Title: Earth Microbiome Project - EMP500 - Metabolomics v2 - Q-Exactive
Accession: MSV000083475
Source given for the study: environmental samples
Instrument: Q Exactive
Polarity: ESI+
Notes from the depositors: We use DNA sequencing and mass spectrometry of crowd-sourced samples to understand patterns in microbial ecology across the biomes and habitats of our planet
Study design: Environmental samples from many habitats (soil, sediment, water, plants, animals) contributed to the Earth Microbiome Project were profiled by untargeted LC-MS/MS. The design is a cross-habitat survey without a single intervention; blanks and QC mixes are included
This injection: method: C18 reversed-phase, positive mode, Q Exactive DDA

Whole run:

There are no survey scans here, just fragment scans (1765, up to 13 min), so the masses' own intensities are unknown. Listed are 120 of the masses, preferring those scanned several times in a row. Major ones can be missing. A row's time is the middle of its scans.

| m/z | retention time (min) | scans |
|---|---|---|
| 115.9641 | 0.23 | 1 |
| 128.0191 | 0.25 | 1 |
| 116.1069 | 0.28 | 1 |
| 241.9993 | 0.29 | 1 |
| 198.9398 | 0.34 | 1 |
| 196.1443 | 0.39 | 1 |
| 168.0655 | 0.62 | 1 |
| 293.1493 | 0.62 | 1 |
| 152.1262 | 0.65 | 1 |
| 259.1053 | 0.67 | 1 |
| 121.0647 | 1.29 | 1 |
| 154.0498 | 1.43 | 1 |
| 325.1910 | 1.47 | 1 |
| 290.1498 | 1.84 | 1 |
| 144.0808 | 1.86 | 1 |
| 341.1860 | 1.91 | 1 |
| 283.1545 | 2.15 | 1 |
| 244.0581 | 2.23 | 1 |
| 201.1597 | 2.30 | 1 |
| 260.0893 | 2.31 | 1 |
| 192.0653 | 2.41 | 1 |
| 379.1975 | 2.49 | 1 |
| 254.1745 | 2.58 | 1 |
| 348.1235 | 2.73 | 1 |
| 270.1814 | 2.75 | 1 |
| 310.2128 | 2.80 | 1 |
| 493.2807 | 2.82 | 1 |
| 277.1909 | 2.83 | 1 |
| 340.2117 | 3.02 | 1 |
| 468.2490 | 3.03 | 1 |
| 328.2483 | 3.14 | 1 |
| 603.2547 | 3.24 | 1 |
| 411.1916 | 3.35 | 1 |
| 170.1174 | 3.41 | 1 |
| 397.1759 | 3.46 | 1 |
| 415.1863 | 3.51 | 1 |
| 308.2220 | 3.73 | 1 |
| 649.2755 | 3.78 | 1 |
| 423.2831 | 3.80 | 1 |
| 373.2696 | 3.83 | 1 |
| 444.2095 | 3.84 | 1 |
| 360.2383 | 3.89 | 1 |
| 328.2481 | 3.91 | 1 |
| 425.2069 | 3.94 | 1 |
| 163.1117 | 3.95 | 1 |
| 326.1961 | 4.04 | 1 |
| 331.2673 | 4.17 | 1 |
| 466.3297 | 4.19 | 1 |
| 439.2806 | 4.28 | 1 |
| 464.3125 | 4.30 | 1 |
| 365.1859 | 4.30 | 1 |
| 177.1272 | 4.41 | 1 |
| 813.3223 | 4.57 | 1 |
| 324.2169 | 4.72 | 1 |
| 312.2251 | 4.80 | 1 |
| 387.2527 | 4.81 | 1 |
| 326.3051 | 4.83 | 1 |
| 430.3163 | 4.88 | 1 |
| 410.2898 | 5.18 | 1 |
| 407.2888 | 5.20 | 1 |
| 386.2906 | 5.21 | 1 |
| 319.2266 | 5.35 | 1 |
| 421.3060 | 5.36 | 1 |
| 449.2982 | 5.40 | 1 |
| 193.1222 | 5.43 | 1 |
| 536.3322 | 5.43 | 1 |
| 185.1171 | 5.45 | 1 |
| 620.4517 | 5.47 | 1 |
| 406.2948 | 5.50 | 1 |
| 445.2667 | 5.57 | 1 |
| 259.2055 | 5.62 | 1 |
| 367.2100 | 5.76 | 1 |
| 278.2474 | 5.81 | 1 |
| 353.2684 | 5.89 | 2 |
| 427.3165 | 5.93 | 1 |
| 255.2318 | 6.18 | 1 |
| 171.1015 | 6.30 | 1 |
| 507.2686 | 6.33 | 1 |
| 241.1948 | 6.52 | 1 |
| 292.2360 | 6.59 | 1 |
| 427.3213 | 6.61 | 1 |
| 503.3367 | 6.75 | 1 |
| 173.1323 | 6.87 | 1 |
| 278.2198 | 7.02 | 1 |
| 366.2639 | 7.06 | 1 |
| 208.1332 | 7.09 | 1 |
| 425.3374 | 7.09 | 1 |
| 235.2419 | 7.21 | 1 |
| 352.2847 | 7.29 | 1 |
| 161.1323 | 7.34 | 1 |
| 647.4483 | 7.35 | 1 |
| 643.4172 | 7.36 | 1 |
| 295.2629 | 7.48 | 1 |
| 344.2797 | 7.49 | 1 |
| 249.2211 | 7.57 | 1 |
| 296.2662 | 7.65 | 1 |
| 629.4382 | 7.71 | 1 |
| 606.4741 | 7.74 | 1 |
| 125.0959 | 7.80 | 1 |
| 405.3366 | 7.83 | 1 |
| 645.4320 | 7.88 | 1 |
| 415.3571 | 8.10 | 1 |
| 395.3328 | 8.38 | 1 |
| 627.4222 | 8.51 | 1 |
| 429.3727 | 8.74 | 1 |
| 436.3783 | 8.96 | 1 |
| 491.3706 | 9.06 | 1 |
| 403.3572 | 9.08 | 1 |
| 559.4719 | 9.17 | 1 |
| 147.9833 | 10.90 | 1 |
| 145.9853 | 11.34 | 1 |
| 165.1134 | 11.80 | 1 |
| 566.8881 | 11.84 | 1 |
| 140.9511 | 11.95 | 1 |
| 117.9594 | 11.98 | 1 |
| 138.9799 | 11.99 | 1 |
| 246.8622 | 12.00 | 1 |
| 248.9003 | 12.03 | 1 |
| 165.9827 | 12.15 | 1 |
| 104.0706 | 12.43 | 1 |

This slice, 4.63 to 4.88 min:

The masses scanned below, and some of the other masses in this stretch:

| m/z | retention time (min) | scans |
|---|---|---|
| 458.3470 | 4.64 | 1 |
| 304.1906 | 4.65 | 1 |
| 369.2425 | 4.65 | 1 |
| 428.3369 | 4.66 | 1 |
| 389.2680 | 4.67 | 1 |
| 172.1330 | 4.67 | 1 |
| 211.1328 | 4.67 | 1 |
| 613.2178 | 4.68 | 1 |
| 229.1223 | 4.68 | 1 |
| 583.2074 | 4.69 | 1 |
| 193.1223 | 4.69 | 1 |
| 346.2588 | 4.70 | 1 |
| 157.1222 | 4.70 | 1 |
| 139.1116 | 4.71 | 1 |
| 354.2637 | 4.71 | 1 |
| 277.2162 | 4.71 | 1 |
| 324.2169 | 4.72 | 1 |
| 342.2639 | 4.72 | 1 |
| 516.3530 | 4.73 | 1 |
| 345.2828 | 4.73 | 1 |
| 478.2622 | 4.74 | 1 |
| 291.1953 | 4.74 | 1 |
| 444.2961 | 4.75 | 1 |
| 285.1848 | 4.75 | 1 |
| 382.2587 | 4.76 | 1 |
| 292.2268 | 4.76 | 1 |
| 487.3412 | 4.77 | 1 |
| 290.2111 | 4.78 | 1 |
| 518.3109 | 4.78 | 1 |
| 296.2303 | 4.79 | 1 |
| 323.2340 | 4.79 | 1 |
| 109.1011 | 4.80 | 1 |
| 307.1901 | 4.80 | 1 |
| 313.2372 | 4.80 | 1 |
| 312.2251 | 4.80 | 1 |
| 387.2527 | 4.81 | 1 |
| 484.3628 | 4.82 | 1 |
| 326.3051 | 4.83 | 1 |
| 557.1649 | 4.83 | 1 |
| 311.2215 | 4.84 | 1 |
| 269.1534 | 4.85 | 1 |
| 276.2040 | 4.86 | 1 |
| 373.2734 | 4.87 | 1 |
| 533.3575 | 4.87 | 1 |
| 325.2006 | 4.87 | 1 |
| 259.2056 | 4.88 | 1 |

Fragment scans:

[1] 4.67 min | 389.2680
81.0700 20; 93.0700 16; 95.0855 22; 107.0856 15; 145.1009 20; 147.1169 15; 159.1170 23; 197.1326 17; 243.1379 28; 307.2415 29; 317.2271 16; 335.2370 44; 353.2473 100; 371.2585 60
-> The ion is C24H37O4+. (p = 1.00).
Assigned peaks: 371.2585 = C24H35O3+ loss of H2O; 353.2473 = C24H33O2+ loss of 2 H2O; 335.2370 = C24H31O+ loss of 3 H2O; 317.2271 = C24H29+; 307.2415 = C23H31+; 243.1379 = C16H19O2+; 197.1326 = C15H17+; 159.1170 = C12H15+; 147.1169 = C11H15+; 145.1009 = C11H13+; 107.0856 = C8H11+; 95.0855 = C7H11+; 93.0700 = C7H9+; 81.0700 = C6H9+

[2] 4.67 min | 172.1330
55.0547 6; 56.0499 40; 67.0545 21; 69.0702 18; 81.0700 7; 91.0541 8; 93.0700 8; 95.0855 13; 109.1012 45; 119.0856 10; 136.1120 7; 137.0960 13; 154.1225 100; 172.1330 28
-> The ion is C9H18NO2+. (p = 1.00).
Assigned peaks: 172.1330 = C9H18NO2+ (precursor); 154.1225 = C9H16NO+ loss of H2O; 137.0960 = C9H13O+ loss of H2O + NH3; 136.1120 = C9H14N+ loss of 2 H2O; 119.0856 = C9H11+ loss of 2 H2O + NH3; 109.1012 = C8H13+ loss of CH5NO2; 95.0855 = C7H11+ loss of C2H7NO2; 93.0700 = C7H9+; 91.0541 = C7H7+; 81.0700 = C6H9+ loss of C3H9NO2; 69.0702 = C5H9+; 67.0545 = C5H7+; 56.0499 = C3H6N+; 55.0547 = C4H7+

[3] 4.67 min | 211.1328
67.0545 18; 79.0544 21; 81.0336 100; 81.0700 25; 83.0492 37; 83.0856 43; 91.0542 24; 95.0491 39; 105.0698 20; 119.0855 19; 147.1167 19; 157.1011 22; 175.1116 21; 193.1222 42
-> The ion is C12H19O3+. (p = 1.00).
Assigned peaks: 193.1222 = C12H17O2+ loss of H2O; 175.1116 = C12H15O+ loss of 2 H2O; 157.1011 = C12H13+ loss of 3 H2O; 147.1167 = C11H15+ loss of CH2O2 + H2O; 119.0855 = C9H11+ loss of C3H8O3; 105.0698 = C8H9+; 95.0491 = C6H7O+; 91.0542 = C7H7+; 83.0856 = C6H11+; 83.0492 = C5H7O+; 81.0700 = C6H9+; 81.0336 = C5H5O+; 79.0544 = C6H7+; 67.0545 = C5H7+

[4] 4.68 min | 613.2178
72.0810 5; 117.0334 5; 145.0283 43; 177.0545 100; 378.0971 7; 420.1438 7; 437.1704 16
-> Tentative composition C34H33N2O9+. (p = 0.63).
Assigned peaks: 437.1704 = C24H25N2O6+; 420.1438 = C24H22NO6+; 378.0971 = C21H16NO6+; 177.0545 = C10H9O3+; 145.0283 = C9H5O2+; 117.0334 = C8H5O+; 72.0810 = C4H10N+

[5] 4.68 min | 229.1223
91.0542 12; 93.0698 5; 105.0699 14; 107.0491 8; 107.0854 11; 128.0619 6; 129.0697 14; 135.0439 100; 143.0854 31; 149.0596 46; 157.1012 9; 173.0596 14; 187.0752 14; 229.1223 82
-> The ion is C15H17O2+. (p = 0.99).
Assigned peaks: 229.1223 = C15H17O2+ (precursor); 187.0752 = C12H11O2+ loss of C3H6; 173.0596 = C11H9O2+ loss of C4H8; 157.1012 = C12H13+ loss of C3H4O2; 149.0596 = C9H9O2+ loss of C6H8; 143.0854 = C11H11+ loss of C4H6O2; 135.0439 = C8H7O2+ loss of C7H10; 129.0697 = C10H9+; 107.0854 = C8H11+; 107.0491 = C7H7O+; 105.0699 = C8H9+; 93.0698 = C7H9+; 91.0542 = C7H7+

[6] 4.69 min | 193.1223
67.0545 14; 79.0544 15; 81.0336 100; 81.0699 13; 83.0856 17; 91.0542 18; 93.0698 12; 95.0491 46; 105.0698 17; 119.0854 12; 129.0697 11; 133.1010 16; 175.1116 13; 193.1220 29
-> The ion is C12H17O2+. (p = 1.00).
Assigned peaks: 193.1220 = C12H17O2+ (precursor); 175.1116 = C12H15O+ loss of H2O; 129.0697 = C10H9+; 119.0854 = C9H11+ loss of C3H6O2; 105.0698 = C8H9+ loss of C4H8O2; 95.0491 = C6H7O+ loss of C6H10O; 93.0698 = C7H9+; 91.0542 = C7H7+; 83.0856 = C6H11+; 81.0699 = C6H9+; 81.0336 = C5H5O+; 79.0544 = C6H7+; 67.0545 = C5H7+

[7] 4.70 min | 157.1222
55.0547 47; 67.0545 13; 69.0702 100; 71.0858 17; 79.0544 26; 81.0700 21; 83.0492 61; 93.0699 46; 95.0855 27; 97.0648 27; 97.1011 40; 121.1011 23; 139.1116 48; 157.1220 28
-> Ion C9H17O2+, likely [M+H]+ of C9H16O2; structure open. (p = 0.94).
Possible structures for C9H16O2 [M+H]+ (probability): 7% Hept-trans-2-en-1-yl acetate, CCCCC=CCOC(C)=O; 6% hex-2-en-1-yl propanoate, CCCC=CCOC(=O)CC; 4% Delta-nonalactone, CCCCC1CCCC(=O)O1; 3% Allyl hexanoate, C=CCOC(=O)CCCCC; 80% none of these
Assigned peaks: 157.1220 = C9H17O2+ (precursor); 139.1116 = C9H15O+ loss of H2O; 97.1011 = C7H13+ loss of C2H4O2; 97.0648 = C6H9O+ loss of C3H8O; 95.0855 = C7H11+ loss of C2H6O2; 93.0699 = C7H9+; 83.0492 = C5H7O+ loss of C4H10O; 81.0700 = C6H9+ loss of C3H8O2; 79.0544 = C6H7+; 71.0858 = C5H11+ loss of C4H6O2; 69.0702 = C5H9+ loss of C4H8O2; 67.0545 = C5H7+ loss of C4H10O2; 55.0547 = C4H7+

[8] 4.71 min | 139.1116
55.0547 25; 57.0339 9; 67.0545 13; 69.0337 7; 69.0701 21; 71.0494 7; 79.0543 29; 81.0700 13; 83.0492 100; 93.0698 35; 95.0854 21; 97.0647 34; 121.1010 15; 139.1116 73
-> Comes out with scan 7, and the two masses fit one molecule, C9H16O2, as [M+H]+ there and [M+H-H2O]+ here. The ion is then C9H15O+.
Assigned peaks: 139.1116 = C9H15O+ (precursor); 97.0647 = C6H9O+ loss of C3H6; 95.0854 = C7H11+ loss of C2H4O; 93.0698 = C7H9+ loss of C2H6O; 83.0492 = C5H7O+ loss of C4H8; 81.0700 = C6H9+ loss of C3H6O; 79.0543 = C6H7+ loss of C3H8O; 71.0494 = C4H7O+ loss of C5H8; 69.0701 = C5H9+ loss of C4H6O; 69.0337 = C4H5O+ loss of C5H10; 67.0545 = C5H7+ loss of C4H8O; 57.0339 = C3H5O+ loss of C6H10; 55.0547 = C4H7+ loss of C5H8O

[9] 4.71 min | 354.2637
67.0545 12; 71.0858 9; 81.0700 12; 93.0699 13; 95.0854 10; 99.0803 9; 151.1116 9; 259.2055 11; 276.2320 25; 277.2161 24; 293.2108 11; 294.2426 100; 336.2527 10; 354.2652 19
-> The ion is C20H36NO4+. (p = 1.00).
Assigned peaks: 354.2652 = C20H36NO4+ (precursor); 336.2527 = C20H34NO3+ loss of H2O; 294.2426 = C18H32NO2+ loss of C2H4O2; 293.2108 = C18H29O3+ loss of C2H7NO; 277.2161 = C18H29O2+ loss of C2H7NO2; 276.2320 = C18H30NO+ loss of C2H6O3; 259.2055 = C18H27O+; 151.1116 = C10H15O+; 99.0803 = C6H11O+; 95.0854 = C7H11+; 93.0699 = C7H9+; 81.0700 = C6H9+; 71.0858 = C5H11+; 67.0545 = C5H7+

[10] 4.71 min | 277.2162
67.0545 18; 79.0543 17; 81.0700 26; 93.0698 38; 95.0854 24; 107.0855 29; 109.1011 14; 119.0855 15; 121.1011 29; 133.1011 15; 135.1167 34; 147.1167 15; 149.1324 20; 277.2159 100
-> The ion is C18H29O2+. (p = 1.00).
Assigned peaks: 277.2159 = C18H29O2+ (precursor); 149.1324 = C11H17+; 147.1167 = C11H15+; 119.0855 = C9H11+; 109.1011 = C8H13+; 107.0855 = C8H11+; 95.0854 = C7H11+; 93.0698 = C7H9+; 81.0700 = C6H9+; 79.0543 = C6H7+; 67.0545 = C5H7+

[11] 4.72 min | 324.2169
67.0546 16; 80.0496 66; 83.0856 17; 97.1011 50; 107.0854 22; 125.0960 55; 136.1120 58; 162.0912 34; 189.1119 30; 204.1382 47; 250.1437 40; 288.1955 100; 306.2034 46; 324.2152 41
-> The ion is C18H30NO4+. (p = 1.00).
Assigned peaks: 324.2152 = C18H30NO4+ (precursor); 288.1955 = C18H26NO2+ loss of 2 H2O; 250.1437 = C14H20NO3+ loss of C4H10O; 204.1382 = C13H18NO+; 189.1119 = C9H17O4+; 162.0912 = C10H12NO+; 136.1120 = C9H14N+; 125.0960 = C8H13O+; 107.0854 = C8H11+; 97.1011 = C7H13+; 83.0856 = C6H11+; 80.0496 = C5H6N+; 67.0546 = C5H7+

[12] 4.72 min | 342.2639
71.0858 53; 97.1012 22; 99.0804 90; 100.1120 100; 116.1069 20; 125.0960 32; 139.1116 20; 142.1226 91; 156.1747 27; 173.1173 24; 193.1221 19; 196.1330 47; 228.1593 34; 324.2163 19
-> The ion is C19H36NO4+. (p = 0.95).
Assigned peaks: 228.1593 = C12H22NO3+; 196.1330 = C11H18NO2+; 173.1173 = C9H17O3+; 156.1747 = C10H22N+; 142.1226 = C8H16NO+; 139.1116 = C9H15O+; 125.0960 = C8H13O+; 116.1069 = C6H14NO+; 100.1120 = C6H14N+; 99.0804 = C6H11O+; 97.1012 = C7H13+; 71.0858 = C5H11+

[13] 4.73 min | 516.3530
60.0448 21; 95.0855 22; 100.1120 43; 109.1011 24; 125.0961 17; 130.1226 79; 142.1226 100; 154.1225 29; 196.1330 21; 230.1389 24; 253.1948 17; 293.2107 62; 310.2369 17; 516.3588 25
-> Ion C27H50NO8+; neutral C27H49NO8, RDBE 4; structure open.
Assigned peaks: 516.3588 = C27H50NO8+ (precursor); 310.2369 = C18H32NO3+; 293.2107 = C18H29O3+; 253.1948 = C19H25+; 230.1389 = C11H20NO4+; 196.1330 = C11H18NO2+; 154.1225 = C9H16NO+; 142.1226 = C8H16NO+; 130.1226 = C7H16NO+; 125.0961 = C8H13O+; 109.1011 = C8H13+; 100.1120 = C6H14N+; 95.0855 = C7H11+; 60.0448 = C2H6NO+

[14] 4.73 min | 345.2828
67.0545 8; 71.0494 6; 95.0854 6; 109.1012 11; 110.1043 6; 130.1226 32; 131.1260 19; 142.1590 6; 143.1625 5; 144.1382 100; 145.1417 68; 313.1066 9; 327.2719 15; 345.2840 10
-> Mass differences fit H2O to 327.2719. Low-mass fragments fit 144.1382 C8H18NO+, 142.1590 C9H20N+, 130.1226 C7H16NO+, 109.1012 C8H13+, 95.0854 C7H11+, 71.0494 C4H7O+, 67.0545 C5H7+.

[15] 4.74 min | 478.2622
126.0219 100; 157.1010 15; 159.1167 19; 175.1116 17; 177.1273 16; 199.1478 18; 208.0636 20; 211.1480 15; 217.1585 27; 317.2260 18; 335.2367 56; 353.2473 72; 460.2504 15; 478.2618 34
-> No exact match. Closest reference: taurohyocholic acid, CC(CCC(=O)NCCS(=O)(=O)O)C1CCC2C3C(O)C(O)C4CC(O)CCC4(C)C3CCC12C ([M+H-2H2O]+ 480.2778), shifted by -2.0157 (-H2). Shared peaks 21, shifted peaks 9. Ion formula C26H40NO5S+. Treat the relationship as a lead only.
Assigned peaks: 478.2618 = C26H40NO5S+ (precursor); 460.2504 = C26H38NO4S+ loss of H2O; 353.2473 = C24H33O2+; 335.2367 = C24H31O+; 317.2260 = C24H29+; 211.1480 = C16H19+; 208.0636 = C7H14NO4S+; 199.1478 = C15H19+; 177.1273 = C12H17O+; 175.1116 = C12H15O+; 159.1167 = C12H15+; 157.1010 = C12H13+; 126.0219 = C2H8NO3S+

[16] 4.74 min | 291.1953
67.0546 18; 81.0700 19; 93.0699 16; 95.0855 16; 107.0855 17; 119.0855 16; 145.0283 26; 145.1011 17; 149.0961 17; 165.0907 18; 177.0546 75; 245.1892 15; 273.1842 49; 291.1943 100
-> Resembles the [M+H-2H2O]+ spectrum of FA 18:2;O3 (m/z 293.2111); the precursor differs by -H2. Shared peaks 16, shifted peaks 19. Ion formula C18H27O3+. The formula is firmer than the structure.
Assigned peaks: 291.1943 = C18H27O3+ (precursor); 273.1842 = C18H25O2+ loss of H2O; 245.1892 = C17H25O+ loss of CH2O2; 149.0961 = C10H13O+; 145.1011 = C11H13+; 119.0855 = C9H11+; 107.0855 = C8H11+; 95.0855 = C7H11+; 93.0699 = C7H9+; 81.0700 = C6H9+; 67.0546 = C5H7+

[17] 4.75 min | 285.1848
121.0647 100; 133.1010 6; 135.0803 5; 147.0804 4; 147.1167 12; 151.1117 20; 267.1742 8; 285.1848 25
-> Androsta-1,4-Dien-3,17-Dione, C19H24O2, [M+H]+, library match (level 2). SMILES CC12C=CC(=O)C=C1CCC1C2CCC2(C)C(=O)CCC12.
Assigned peaks: 285.1848 = C19H25O2+ (precursor); 267.1742 = C19H23O+ loss of H2O; 151.1117 = C10H15O+; 147.1167 = C11H15+; 147.0804 = C10H11O+; 135.0803 = C9H11O+; 121.0647 = C8H9O+

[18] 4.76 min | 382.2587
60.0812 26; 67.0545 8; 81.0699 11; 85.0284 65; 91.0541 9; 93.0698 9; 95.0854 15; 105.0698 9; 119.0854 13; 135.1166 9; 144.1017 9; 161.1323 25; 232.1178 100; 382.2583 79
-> acylcarnitine; CAR 14:3;O; C21H35NO5; [M+H]+.
Assigned peaks: 382.2583 = C21H36NO5+ (precursor); 232.1178 = C10H18NO5+; 161.1323 = C12H17+; 144.1017 = C7H14NO2+; 119.0854 = C9H11+; 105.0698 = C8H9+; 95.0854 = C7H11+; 93.0698 = C7H9+; 91.0541 = C7H7+; 85.0284 = C4H5O2+; 81.0699 = C6H9+; 67.0545 = C5H7+; 60.0812 = C3H10N+

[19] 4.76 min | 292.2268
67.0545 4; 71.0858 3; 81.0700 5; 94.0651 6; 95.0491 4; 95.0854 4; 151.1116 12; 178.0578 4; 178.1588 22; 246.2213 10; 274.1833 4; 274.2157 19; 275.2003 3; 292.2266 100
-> The ion is C18H30NO2+. (p = 0.96).
Assigned peaks: 292.2266 = C18H30NO2+ (precursor); 275.2003 = C18H27O2+ loss of NH3; 274.2157 = C18H28NO+ loss of H2O; 246.2213 = C17H28N+ loss of CH2O2; 178.1588 = C12H20N+; 151.1116 = C10H15O+; 95.0854 = C7H11+; 95.0491 = C6H7O+; 94.0651 = C6H8N+; 81.0700 = C6H9+; 71.0858 = C5H11+; 67.0545 = C5H7+

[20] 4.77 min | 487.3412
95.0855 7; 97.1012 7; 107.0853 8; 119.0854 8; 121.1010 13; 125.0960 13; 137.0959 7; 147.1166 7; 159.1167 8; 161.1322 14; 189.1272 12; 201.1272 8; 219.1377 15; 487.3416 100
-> The ion is C30H47O5+. (p = 1.00). Class: Prenol lipids.
Assigned peaks: 487.3416 = C30H47O5+ (precursor); 219.1377 = C14H19O2+; 201.1272 = C14H17O+; 189.1272 = C13H17O+; 161.1322 = C12H17+; 159.1167 = C12H15+; 147.1166 = C11H15+; 137.0959 = C9H13O+; 125.0960 = C8H13O+; 119.0854 = C9H11+; 107.0853 = C8H11+; 97.1012 = C7H13+; 95.0855 = C7H11+

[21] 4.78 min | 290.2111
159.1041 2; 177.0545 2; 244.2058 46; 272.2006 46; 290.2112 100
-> Ion C18H28NO2+, likely [M+H]+ of C18H27NO2; structure open. (p = 0.87).
Assigned peaks: 290.2112 = C18H28NO2+ (precursor); 272.2006 = C18H26NO+ loss of H2O; 244.2058 = C17H26N+ loss of CH2O2

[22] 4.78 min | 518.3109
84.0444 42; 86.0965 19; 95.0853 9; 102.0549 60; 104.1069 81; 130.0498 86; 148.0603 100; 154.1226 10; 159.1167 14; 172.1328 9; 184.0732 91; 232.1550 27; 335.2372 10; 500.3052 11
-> Ranked ion formulas (unconfirmed): C29H44NO7+, score 0.81. Under C29H44NO7+: assigned ions: 335.2372 C24H31O+, 232.1550 C11H22NO4+, 172.1328 C9H18NO2+, 159.1167 C12H15+, 154.1226 C9H16NO+, 95.0853 C7H11+.

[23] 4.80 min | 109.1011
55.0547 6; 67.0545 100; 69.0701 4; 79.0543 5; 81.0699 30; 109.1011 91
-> The ion is C8H13+. Possibly formed in the source. (p = 1.00).
Assigned peaks: 109.1011 = C8H13+ (precursor); 81.0699 = C6H9+ loss of C2H4; 79.0543 = C6H7+ loss of C2H6; 69.0701 = C5H9+ loss of C3H4; 67.0545 = C5H7+ loss of C3H6; 55.0547 = C4H7+ loss of C4H6

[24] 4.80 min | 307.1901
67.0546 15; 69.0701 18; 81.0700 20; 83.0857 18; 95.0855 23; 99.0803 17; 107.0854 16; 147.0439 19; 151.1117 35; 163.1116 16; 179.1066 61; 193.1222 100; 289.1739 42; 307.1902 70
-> The ion is C18H27O4+. (p = 0.97).
Assigned peaks: 307.1902 = C18H27O4+ (precursor); 193.1222 = C12H17O2+; 179.1066 = C11H15O2+; 163.1116 = C11H15O+; 151.1117 = C10H15O+; 147.0439 = C9H7O2+; 107.0854 = C8H11+; 99.0803 = C6H11O+; 95.0855 = C7H11+; 83.0857 = C6H11+; 81.0700 = C6H9+; 69.0701 = C5H9+; 67.0546 = C5H7+

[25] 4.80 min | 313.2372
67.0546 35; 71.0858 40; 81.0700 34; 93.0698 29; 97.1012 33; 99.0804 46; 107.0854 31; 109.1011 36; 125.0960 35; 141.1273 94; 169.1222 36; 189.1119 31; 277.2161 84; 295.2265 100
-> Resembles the [M+H-H2O]+ spectrum of FA 18:2;O3 (m/z 311.2217); the precursor differs by +H2. 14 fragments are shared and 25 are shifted. That gives C18H33O4+. The link is tentative.
Assigned peaks: 295.2265 = C18H31O3+ loss of H2O; 277.2161 = C18H29O2+ loss of 2 H2O; 125.0960 = C8H13O+; 109.1011 = C8H13+; 107.0854 = C8H11+; 99.0804 = C6H11O+; 97.1012 = C7H13+; 93.0698 = C7H9+; 81.0700 = C6H9+; 71.0858 = C5H11+; 67.0546 = C5H7+

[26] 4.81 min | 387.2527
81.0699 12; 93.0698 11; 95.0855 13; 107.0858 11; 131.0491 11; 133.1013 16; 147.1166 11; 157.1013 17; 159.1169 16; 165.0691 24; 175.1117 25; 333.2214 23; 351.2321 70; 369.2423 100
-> Ion C24H35O4+, likely [M+H]+ of C24H34O4; structure open. (p = 0.82).
Assigned peaks: 369.2423 = C24H33O3+ loss of H2O; 351.2321 = C24H31O2+ loss of 2 H2O; 333.2214 = C24H29O+ loss of 3 H2O; 175.1117 = C12H15O+; 165.0691 = C13H9+; 159.1169 = C12H15+; 157.1013 = C12H13+; 147.1166 = C11H15+; 131.0491 = C9H7O+; 107.0858 = C8H11+; 95.0855 = C7H11+; 93.0698 = C7H9+; 81.0699 = C6H9+

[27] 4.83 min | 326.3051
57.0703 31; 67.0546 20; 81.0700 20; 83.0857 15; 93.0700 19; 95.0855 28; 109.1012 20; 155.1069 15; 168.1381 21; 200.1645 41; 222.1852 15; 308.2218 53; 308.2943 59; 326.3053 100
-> Ion C20H40NO2+, likely [M+H]+ of C20H39NO2; structure open. (p = 0.82).
Assigned peaks: 326.3053 = C20H40NO2+ (precursor); 308.2943 = C20H38NO+ loss of H2O; 200.1645 = C11H22NO2+; 168.1381 = C10H18NO+; 155.1069 = C9H15O2+; 109.1012 = C8H13+; 95.0855 = C7H11+; 93.0700 = C7H9+; 83.0857 = C6H11+; 81.0700 = C6H9+; 67.0546 = C5H7+; 57.0703 = C4H9+

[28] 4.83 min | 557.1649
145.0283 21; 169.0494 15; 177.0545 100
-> The ion is C28H29O12+. (p = 0.91). Class: Cinnamic acids and derivatives.
Assigned peaks: 177.0545 = C10H9O3+; 169.0494 = C8H9O4+; 145.0283 = C9H5O2+

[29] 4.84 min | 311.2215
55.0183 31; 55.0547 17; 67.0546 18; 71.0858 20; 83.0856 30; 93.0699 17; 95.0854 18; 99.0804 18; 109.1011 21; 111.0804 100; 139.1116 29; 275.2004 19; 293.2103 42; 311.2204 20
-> The ion is C18H31O4+. (p = 0.99).
Assigned peaks: 311.2204 = C18H31O4+ (precursor); 293.2103 = C18H29O3+ loss of H2O; 275.2004 = C18H27O2+ loss of 2 H2O; 139.1116 = C9H15O+; 111.0804 = C7H11O+; 109.1011 = C8H13+; 99.0804 = C6H11O+; 95.0854 = C7H11+; 93.0699 = C7H9+; 83.0856 = C6H11+; 71.0858 = C5H11+; 67.0546 = C5H7+; 55.0547 = C4H7+; 55.0183 = C3H3O+

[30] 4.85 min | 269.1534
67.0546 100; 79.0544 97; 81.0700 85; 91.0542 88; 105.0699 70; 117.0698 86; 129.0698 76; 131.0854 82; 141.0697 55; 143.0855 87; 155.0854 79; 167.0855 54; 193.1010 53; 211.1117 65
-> The ion is C18H21O2+. (p = 0.97).
Assigned peaks: 211.1117 = C15H15O+ loss of C3H6O; 193.1010 = C15H13+ loss of C3H8O2; 167.0855 = C13H11+; 155.0854 = C12H11+; 143.0855 = C11H11+; 141.0697 = C11H9+; 131.0854 = C10H11+; 129.0698 = C10H9+; 117.0698 = C9H9+; 105.0699 = C8H9+; 91.0542 = C7H7+; 81.0700 = C6H9+; 79.0544 = C6H7+; 67.0546 = C5H7+

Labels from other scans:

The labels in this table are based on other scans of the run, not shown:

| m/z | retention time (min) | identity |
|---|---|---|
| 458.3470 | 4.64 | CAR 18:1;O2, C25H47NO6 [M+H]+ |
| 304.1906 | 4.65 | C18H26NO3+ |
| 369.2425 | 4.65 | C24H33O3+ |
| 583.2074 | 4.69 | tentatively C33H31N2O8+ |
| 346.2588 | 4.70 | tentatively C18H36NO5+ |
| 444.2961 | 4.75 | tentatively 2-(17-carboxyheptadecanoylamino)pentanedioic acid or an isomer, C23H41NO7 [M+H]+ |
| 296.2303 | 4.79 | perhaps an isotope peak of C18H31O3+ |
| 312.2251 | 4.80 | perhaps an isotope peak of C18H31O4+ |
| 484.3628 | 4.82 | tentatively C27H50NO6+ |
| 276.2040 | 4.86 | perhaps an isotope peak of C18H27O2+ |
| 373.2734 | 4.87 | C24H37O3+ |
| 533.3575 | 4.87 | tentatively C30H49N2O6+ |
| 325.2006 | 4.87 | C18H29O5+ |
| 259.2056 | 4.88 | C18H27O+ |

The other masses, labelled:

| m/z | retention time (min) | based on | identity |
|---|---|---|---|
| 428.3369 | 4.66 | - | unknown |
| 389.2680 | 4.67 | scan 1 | C24H37O4+ |
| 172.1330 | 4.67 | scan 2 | C9H18NO2+ |
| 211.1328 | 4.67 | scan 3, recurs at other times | C12H19O3+ (perhaps background, or a peak's tail) |
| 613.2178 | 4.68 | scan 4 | tentatively C34H33N2O9+ |
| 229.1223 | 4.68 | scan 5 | C15H17O2+ |
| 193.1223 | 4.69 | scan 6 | C12H17O2+ |
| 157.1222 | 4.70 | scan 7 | probably C9H16O2 [M+H]+ |
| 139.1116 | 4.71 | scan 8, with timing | probably [M+H-H2O]+ of the molecule that gives 157.1222 (C9H16O2) |
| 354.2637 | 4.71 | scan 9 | C20H36NO4+ |
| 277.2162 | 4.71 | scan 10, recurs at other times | C18H29O2+ (perhaps background, or a peak's tail) |
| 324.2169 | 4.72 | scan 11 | C18H30NO4+ |
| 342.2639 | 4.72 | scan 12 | C19H36NO4+ |
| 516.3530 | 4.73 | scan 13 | C27H50NO8+ |
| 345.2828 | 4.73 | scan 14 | unknown |
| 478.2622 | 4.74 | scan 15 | C26H40NO5S+ |
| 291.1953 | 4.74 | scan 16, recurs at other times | C18H27O3+ (perhaps background, or a peak's tail) |
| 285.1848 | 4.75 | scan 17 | putatively Androsta-1,4-Dien-3,17-Dione, C19H24O2 [M+H]+ |
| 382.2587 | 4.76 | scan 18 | CAR 14:3;O, C21H35NO5 [M+H]+ |
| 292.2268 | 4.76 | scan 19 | C18H30NO2+ |
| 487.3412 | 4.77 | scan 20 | C30H47O5+ |
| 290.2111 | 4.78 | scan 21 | probably C18H27NO2 [M+H]+ |
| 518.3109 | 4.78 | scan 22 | unknown |
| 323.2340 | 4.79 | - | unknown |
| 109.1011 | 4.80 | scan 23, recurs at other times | C8H13+ (perhaps background, or a peak's tail) |
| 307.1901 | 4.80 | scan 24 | C18H27O4+ |
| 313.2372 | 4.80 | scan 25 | C18H33O4+ |
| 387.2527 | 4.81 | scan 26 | probably C24H34O4 [M+H]+ |
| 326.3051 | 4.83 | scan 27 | probably C20H39NO2 [M+H]+ |
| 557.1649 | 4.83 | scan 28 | C28H29O12+ |
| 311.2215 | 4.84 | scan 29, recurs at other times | C18H31O4+ (perhaps background, or a peak's tail) |
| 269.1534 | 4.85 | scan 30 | C18H21O2+ |

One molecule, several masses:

- At 4.70 min, 2 masses probably come from one molecule, C9H16O2: 157.1222 [M+H]+ and 139.1116 [M+H-H2O]+.